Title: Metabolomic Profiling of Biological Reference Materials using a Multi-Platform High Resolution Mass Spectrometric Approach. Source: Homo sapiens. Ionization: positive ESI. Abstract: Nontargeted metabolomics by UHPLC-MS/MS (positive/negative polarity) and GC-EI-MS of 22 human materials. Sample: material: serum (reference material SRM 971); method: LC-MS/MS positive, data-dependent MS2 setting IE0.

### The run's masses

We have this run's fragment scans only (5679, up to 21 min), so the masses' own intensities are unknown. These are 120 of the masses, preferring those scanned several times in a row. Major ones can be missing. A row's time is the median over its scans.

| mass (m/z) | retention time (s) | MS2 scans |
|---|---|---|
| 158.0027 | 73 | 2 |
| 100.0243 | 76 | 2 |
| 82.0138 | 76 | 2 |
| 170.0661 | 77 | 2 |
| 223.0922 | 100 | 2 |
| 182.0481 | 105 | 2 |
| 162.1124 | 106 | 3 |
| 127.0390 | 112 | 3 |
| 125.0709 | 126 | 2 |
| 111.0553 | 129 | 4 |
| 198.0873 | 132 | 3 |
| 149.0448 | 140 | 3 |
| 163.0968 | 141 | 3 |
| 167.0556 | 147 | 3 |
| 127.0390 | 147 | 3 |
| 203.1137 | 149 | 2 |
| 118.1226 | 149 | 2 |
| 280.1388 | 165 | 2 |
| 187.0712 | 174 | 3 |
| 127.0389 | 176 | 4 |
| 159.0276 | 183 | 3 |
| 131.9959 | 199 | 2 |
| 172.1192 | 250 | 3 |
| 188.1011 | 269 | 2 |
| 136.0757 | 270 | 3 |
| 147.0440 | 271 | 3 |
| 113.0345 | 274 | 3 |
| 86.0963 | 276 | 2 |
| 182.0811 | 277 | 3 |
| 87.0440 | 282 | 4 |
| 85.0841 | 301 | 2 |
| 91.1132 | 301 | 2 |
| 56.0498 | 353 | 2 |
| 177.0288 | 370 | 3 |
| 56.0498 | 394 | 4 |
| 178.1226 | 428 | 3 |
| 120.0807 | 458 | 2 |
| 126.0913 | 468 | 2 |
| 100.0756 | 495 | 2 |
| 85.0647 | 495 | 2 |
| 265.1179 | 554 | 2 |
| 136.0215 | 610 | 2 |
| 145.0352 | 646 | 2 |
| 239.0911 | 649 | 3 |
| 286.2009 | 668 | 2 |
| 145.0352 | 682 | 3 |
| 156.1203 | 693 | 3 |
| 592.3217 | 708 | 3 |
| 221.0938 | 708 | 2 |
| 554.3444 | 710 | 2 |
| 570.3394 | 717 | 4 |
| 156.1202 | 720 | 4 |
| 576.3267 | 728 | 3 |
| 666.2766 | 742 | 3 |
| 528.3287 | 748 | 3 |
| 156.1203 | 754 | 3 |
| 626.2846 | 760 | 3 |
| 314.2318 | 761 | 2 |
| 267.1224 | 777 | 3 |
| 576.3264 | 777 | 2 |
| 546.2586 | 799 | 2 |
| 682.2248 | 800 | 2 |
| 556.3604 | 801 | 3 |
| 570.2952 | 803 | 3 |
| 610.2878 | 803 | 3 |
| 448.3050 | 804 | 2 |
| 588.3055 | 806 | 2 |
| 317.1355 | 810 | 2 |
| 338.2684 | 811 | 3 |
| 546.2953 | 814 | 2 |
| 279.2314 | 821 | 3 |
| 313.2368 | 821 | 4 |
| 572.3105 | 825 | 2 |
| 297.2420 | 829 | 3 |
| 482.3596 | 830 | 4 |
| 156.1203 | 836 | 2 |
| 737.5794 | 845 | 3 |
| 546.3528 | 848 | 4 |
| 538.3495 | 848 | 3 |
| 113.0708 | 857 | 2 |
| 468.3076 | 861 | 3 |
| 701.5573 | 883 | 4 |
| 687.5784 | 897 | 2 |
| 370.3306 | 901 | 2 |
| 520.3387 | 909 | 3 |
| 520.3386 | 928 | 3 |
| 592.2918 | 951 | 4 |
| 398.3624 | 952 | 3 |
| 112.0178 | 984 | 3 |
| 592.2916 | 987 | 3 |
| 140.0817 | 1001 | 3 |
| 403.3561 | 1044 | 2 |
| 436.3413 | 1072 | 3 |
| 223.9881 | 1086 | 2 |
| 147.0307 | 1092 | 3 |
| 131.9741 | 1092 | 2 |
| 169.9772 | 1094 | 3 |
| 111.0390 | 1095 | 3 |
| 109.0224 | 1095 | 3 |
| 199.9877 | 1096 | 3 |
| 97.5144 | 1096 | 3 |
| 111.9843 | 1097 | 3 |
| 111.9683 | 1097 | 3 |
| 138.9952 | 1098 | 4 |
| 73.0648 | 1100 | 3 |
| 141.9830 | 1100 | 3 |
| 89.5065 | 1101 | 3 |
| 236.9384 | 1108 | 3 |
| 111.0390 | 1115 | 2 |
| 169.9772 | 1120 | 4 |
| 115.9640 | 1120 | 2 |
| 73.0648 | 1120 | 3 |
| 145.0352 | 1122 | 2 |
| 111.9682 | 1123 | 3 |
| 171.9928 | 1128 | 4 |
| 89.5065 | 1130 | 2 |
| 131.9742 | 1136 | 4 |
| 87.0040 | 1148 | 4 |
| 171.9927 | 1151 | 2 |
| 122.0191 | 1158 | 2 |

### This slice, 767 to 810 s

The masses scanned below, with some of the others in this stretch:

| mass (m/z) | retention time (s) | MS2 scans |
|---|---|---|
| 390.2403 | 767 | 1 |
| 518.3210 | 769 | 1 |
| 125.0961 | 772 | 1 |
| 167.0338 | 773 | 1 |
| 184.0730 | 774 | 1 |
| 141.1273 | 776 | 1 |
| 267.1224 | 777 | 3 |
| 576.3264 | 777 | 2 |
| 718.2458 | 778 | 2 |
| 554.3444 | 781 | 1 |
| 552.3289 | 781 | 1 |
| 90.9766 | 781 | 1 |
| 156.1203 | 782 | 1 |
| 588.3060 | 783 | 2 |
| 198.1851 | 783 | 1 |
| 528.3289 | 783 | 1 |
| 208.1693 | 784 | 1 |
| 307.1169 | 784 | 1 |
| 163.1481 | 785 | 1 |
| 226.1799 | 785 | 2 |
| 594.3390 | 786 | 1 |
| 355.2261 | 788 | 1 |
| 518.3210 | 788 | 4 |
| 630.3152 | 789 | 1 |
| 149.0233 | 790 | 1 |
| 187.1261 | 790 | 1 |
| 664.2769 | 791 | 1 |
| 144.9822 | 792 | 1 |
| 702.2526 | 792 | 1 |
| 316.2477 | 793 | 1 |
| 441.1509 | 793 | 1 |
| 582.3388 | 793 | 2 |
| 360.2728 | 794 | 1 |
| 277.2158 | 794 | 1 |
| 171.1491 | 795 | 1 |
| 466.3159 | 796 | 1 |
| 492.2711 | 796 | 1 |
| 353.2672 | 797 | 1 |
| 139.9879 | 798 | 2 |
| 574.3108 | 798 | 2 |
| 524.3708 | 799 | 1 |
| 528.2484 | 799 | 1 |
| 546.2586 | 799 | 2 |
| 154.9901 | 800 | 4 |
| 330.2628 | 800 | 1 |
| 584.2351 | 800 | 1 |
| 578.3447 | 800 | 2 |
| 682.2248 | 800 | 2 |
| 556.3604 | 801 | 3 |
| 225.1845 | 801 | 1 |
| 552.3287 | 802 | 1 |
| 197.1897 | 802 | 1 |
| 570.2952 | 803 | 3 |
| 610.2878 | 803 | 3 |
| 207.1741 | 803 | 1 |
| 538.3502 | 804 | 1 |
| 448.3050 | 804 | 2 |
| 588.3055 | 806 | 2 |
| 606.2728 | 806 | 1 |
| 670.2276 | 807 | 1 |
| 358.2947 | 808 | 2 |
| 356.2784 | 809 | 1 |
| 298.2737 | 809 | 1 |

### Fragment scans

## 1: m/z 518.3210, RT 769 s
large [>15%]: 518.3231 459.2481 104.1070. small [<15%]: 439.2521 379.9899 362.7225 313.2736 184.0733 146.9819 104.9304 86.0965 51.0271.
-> [M+Na]+ of LPC 16:0, C24H50NO7P; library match, given at the level the spectrum supports. Class: lysophosphatidylcholine.

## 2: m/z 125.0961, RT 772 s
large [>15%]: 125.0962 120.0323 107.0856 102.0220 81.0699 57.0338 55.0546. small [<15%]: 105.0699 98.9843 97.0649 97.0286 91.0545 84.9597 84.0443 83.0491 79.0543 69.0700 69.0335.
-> Fragments: 107.0856 C8H11+, 83.0491 C5H7O+, 81.0699 C6H9+, 79.0543 C6H7+, 57.0338 C3H5O+, 55.0546 C4H7+. The ion is C8H13O+. Estimated probability 0.97.

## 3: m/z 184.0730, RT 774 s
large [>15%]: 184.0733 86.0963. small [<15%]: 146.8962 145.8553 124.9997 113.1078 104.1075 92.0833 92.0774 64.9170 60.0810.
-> Fragment formulas: 124.9997 C2H6O4P+, 86.0963 C5H12N+. The ion is C5H15NO4P+. Possibly formed in the source. Estimated probability 1.00.

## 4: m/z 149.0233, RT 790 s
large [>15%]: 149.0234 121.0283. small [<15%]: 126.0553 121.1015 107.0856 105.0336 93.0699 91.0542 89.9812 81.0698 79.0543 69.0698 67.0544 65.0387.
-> Precursor loses CO to 121.0283, CO2 to 105.0336. The ion is C8H5O3+.

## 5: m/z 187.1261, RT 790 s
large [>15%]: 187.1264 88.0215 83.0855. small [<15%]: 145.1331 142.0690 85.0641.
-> Likely 3-cyclohexyl-1,1-dimethylthiourea, CN(C)C(=S)NC1CCCCC1 (C9H18N2S, [M+H]+). Estimated probability 0.75.
Candidates for C9H18N2S [M+H]+, with the chance of each:
- 3-cyclohexyl-1,1-dimethylthiourea, CN(C)C(=S)NC1CCCCC1 (0.75)
- other (0.25)

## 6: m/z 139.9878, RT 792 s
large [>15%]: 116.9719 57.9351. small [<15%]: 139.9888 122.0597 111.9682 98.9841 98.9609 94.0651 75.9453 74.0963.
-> Likely inorganic or metal-containing ion. Estimated probability 0.80.

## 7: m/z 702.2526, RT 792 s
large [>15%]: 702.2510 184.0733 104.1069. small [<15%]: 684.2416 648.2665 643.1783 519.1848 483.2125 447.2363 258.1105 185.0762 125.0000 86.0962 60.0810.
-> Small ions: 104.1069 C5H14NO+, 86.0962 C5H12N+. Commonly read as 104.1069 (choline), though other structures fit.

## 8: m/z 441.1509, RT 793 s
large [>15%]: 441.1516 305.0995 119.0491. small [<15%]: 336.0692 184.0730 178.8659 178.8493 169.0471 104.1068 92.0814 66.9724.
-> Small ions: 104.1068 C5H14NO+.

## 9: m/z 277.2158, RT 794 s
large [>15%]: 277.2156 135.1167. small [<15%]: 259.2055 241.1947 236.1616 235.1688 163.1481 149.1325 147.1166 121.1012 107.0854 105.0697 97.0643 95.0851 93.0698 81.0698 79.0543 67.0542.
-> The ion is C18H29O2+. Estimated probability 1.00.

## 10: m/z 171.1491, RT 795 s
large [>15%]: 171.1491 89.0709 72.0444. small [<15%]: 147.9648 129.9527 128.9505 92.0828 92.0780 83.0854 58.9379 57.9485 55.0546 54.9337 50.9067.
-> C9H19N2O+; most likely C9H18N2O as [M+H]+. No structure assigned. Estimated probability 0.89.
Candidates for C9H18N2O [M+H]+, with the chance of each:
- 3-Cyclohexyl-1,1-dimethylurea, CN(C)C(=O)NC1CCCCC1 (0.28)
- other (0.72)

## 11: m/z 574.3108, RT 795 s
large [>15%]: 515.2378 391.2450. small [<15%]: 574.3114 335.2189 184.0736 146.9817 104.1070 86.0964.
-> Precursor loses C3H9N to 515.2378. Fragment formulas: 515.2378 C23H41NaO9P+, 391.2450 C21H36NaO5+, 335.2189 C18H32NaO4+, 146.9817 C2H5NaO4P+, 86.0964 C5H12N+. A weak lead: LPC 18:2;O2, C26H50NO9P, [M+Na]+. Estimated probability 0.66.

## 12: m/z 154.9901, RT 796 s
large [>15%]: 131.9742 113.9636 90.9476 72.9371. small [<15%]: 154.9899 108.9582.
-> Likely inorganic or metal-containing ion. Estimated probability 0.80.

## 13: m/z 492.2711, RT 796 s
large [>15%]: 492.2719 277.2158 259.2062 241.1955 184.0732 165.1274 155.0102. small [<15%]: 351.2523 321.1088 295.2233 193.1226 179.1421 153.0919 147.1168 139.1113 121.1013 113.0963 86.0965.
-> Precursor loses C2H8NO4P to 351.2523. Ion formula probably C23H43NO8P+. Estimated probability 0.53.

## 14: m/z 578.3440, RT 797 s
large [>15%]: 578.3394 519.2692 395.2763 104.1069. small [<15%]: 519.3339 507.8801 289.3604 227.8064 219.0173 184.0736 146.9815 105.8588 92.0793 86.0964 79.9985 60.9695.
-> A weak lead: LPC 18:0;O2, C26H54NO9P, [M+Na]+. Estimated probability 0.62.

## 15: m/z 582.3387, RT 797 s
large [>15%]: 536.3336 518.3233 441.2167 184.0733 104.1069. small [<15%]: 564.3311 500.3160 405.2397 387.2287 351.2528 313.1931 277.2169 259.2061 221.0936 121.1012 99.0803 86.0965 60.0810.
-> Precursor loses CH2O2 to 536.3336, CH2O2 + H2O to 518.3233. Small ions: 104.1069 C5H14NO+. Commonly read as 104.1069 (choline), though other structures fit.

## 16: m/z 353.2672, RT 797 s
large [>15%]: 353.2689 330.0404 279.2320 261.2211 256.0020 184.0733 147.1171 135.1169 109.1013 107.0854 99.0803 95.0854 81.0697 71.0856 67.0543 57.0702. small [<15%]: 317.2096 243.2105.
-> Small ions: 147.1171 C11H15+, 99.0803 C6H11O+, 95.0854 C7H11+, 81.0697 C6H9+, 71.0856 C5H11+.

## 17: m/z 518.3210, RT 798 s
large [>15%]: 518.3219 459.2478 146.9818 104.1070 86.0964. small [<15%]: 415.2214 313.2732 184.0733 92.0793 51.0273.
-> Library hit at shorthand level: LPC 16:0 | C24H50NO7P | [M+Na]+. Belongs to lysophosphatidylcholine.

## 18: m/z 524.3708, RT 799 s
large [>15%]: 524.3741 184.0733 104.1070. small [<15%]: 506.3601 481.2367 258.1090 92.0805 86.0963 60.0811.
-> Level 3: LPC 18:0 | C26H54NO7P | [M+H]+.

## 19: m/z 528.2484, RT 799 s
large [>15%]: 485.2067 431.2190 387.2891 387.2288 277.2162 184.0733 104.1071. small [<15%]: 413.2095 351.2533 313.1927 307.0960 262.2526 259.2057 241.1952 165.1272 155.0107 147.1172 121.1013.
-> Precursor loses C2H8NO4P to 387.2288. Small ions: 165.1272 C11H17O+, 104.1071 C5H14NO+. Commonly read as 104.1071 (choline), though other structures fit.

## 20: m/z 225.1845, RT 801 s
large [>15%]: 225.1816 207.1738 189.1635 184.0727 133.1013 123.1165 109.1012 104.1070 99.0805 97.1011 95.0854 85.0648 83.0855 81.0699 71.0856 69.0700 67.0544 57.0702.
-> Precursor loses H2O to 207.1738, 2 H2O to 189.1635. Small ions: 109.1012 C8H13+, 99.0805 C6H11O+, 85.0648 C5H9O+, 71.0856 C5H11+, 57.0702 C4H9+.

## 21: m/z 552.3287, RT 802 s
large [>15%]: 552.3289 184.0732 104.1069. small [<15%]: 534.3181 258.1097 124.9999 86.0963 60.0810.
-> Appears at about the same time as scan 11, and together they fit one molecule, C26H50NO9P, as [M+Na]+ there and [M+H]+ here. A weak lead: LPC 18:2;O2, C26H50NO9P, [M+H]+. Estimated probability 0.91.

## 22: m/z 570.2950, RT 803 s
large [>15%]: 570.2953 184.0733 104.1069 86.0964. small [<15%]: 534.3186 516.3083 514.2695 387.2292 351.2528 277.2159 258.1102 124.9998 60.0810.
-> Precursor loses HCl to 534.3186. Small ions: 104.1069 C5H14NO+, 86.0964 C5H12N+. Commonly read as 104.1069 (choline), though other structures fit.

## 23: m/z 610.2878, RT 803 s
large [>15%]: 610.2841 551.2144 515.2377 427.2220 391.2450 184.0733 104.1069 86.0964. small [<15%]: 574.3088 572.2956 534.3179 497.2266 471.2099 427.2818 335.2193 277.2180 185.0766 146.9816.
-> Precursor loses C3H9N to 551.2144. Small ions: 104.1069 C5H14NO+, 86.0964 C5H12N+. Commonly read as 104.1069 (choline), though other structures fit.

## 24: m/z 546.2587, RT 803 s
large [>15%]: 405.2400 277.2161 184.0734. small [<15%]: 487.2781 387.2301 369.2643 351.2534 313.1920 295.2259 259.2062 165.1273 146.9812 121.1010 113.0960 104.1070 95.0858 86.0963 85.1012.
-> Precursor loses C2H8NO4P to 405.2400. Small ions: 165.1273 C11H17O+, 113.0960 C7H13O+, 104.1070 C5H14NO+, 95.0858 C7H11+, 86.0963 C5H12N+. Candidate ion formulas, none certain: C27H42NNaO7P+ 0.09.

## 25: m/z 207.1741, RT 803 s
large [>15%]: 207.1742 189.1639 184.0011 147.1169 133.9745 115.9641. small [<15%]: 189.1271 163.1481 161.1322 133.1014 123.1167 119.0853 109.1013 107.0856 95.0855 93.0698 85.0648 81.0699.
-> Precursor loses H2O to 189.1639, C2H6O to 161.1322. C14H23O+; most likely C14H22O as [M+H]+. No structure assigned. Estimated probability 0.86.

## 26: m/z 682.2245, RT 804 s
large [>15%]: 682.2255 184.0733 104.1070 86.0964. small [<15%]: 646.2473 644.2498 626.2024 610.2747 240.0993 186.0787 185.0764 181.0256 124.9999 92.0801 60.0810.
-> Small ions: 104.1070 C5H14NO+, 86.0964 C5H12N+. Commonly read as 104.1070 (choline), though other structures fit.

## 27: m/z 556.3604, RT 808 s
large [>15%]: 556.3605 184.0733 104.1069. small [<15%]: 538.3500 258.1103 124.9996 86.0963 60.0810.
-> Precursor loses H2O to 538.3500. Fragment formulas: 538.3500 C26H53NO8P+, 184.0733 C5H15NO4P+, 104.1069 C5H14NO+, 86.0963 C5H12N+. A weak lead: LPC 18:0;O2, C26H54NO9P, [M+H]+. Estimated probability 0.79.

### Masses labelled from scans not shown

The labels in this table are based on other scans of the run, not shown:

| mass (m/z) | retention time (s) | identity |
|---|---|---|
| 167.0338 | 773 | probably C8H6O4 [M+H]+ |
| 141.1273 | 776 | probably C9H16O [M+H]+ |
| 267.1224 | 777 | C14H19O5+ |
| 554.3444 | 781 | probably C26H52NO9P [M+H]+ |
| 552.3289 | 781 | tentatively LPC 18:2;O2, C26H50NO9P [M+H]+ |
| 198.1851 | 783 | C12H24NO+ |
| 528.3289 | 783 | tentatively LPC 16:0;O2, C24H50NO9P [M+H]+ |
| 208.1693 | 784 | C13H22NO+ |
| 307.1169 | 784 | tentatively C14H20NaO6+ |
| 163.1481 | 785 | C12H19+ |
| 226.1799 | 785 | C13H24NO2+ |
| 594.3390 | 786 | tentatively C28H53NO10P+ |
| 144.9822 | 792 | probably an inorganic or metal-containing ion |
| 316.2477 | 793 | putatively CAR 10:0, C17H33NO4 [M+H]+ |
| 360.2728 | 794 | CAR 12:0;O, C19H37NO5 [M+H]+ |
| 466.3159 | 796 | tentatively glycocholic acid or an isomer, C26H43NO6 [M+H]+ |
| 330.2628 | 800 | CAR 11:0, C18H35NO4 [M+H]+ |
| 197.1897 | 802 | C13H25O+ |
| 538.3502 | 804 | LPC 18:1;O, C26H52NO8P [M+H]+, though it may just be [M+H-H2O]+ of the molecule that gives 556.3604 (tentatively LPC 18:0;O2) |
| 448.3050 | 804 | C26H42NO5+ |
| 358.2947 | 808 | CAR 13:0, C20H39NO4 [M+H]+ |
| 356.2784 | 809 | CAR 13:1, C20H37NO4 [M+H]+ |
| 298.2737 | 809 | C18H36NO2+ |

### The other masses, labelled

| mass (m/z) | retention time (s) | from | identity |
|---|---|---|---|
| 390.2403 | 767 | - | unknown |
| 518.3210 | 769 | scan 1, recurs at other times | putatively LPC 16:0, C24H50NO7P [M+Na]+ (perhaps background, or a peak's tail) |
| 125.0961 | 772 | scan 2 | C8H13O+ |
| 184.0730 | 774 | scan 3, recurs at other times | C5H15NO4P+ (perhaps background, or a peak's tail) |
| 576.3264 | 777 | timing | probably [M+Na]+ of the molecule that gives 554.3444 (C26H52NO9P) |
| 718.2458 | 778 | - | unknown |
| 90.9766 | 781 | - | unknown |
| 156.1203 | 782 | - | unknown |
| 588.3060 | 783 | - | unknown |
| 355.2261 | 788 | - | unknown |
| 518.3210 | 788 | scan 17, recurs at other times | putatively LPC 16:0, C24H50NO7P [M+Na]+ (perhaps background, or a peak's tail) |
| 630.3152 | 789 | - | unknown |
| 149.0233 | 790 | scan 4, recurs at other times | probably C8H5O3+ (perhaps background, or a peak's tail) |
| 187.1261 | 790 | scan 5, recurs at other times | likely 3-cyclohexyl-1,1-dimethylthiourea, C9H18N2S [M+H]+ (perhaps background, or a peak's tail) |
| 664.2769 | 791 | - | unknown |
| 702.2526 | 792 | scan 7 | unknown |
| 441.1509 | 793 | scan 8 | unknown |
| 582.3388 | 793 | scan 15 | unknown |
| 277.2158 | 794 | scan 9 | C18H29O2+ |
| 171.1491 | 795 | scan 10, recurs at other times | probably C9H18N2O [M+H]+ (perhaps background, or a peak's tail) |
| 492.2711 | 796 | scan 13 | tentatively C23H43NO8P+ |
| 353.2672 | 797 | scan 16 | unknown |
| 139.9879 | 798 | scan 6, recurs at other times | probably an inorganic or metal-containing ion (perhaps background, or a peak's tail) |
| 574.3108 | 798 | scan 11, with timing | probably [M+Na]+ of the molecule that gives 552.3287 (tentatively LPC 18:2;O2) |
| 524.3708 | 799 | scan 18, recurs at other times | LPC 18:0, C26H54NO7P [M+H]+ (perhaps background, or a peak's tail) |
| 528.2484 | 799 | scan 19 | unknown |
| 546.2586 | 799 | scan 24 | unknown |
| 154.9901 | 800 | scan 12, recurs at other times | probably an inorganic or metal-containing ion (perhaps background, or a peak's tail) |
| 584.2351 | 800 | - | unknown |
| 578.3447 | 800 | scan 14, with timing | probably [M+Na]+ of the molecule that gives 556.3604 (tentatively LPC 18:0;O2) |
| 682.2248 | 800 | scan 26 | unknown |
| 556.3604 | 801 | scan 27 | tentatively LPC 18:0;O2, C26H54NO9P [M+H]+ |
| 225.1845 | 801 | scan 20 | unknown |
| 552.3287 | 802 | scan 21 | tentatively LPC 18:2;O2, C26H50NO9P [M+H]+ |
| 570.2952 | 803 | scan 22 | unknown |
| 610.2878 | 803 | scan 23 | unknown |
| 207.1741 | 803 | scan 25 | probably C14H22O [M+H]+ |
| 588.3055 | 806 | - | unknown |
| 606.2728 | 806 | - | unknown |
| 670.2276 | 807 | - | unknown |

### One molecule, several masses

- At 781 s, 2 masses probably come from one molecule, C26H52NO9P: 554.3444 [M+H]+ and 576.3264 [M+Na]+.
- At 801 s, 2 masses probably come from one molecule, tentatively LPC 18:0;O2 (C26H54NO9P): 556.3604 [M+H]+ and 578.3447 [M+Na]+.
- At 802 s, 2 masses probably come from one molecule, tentatively LPC 18:2;O2 (C26H50NO9P): 552.3287 [M+H]+ and 574.3108 [M+Na]+.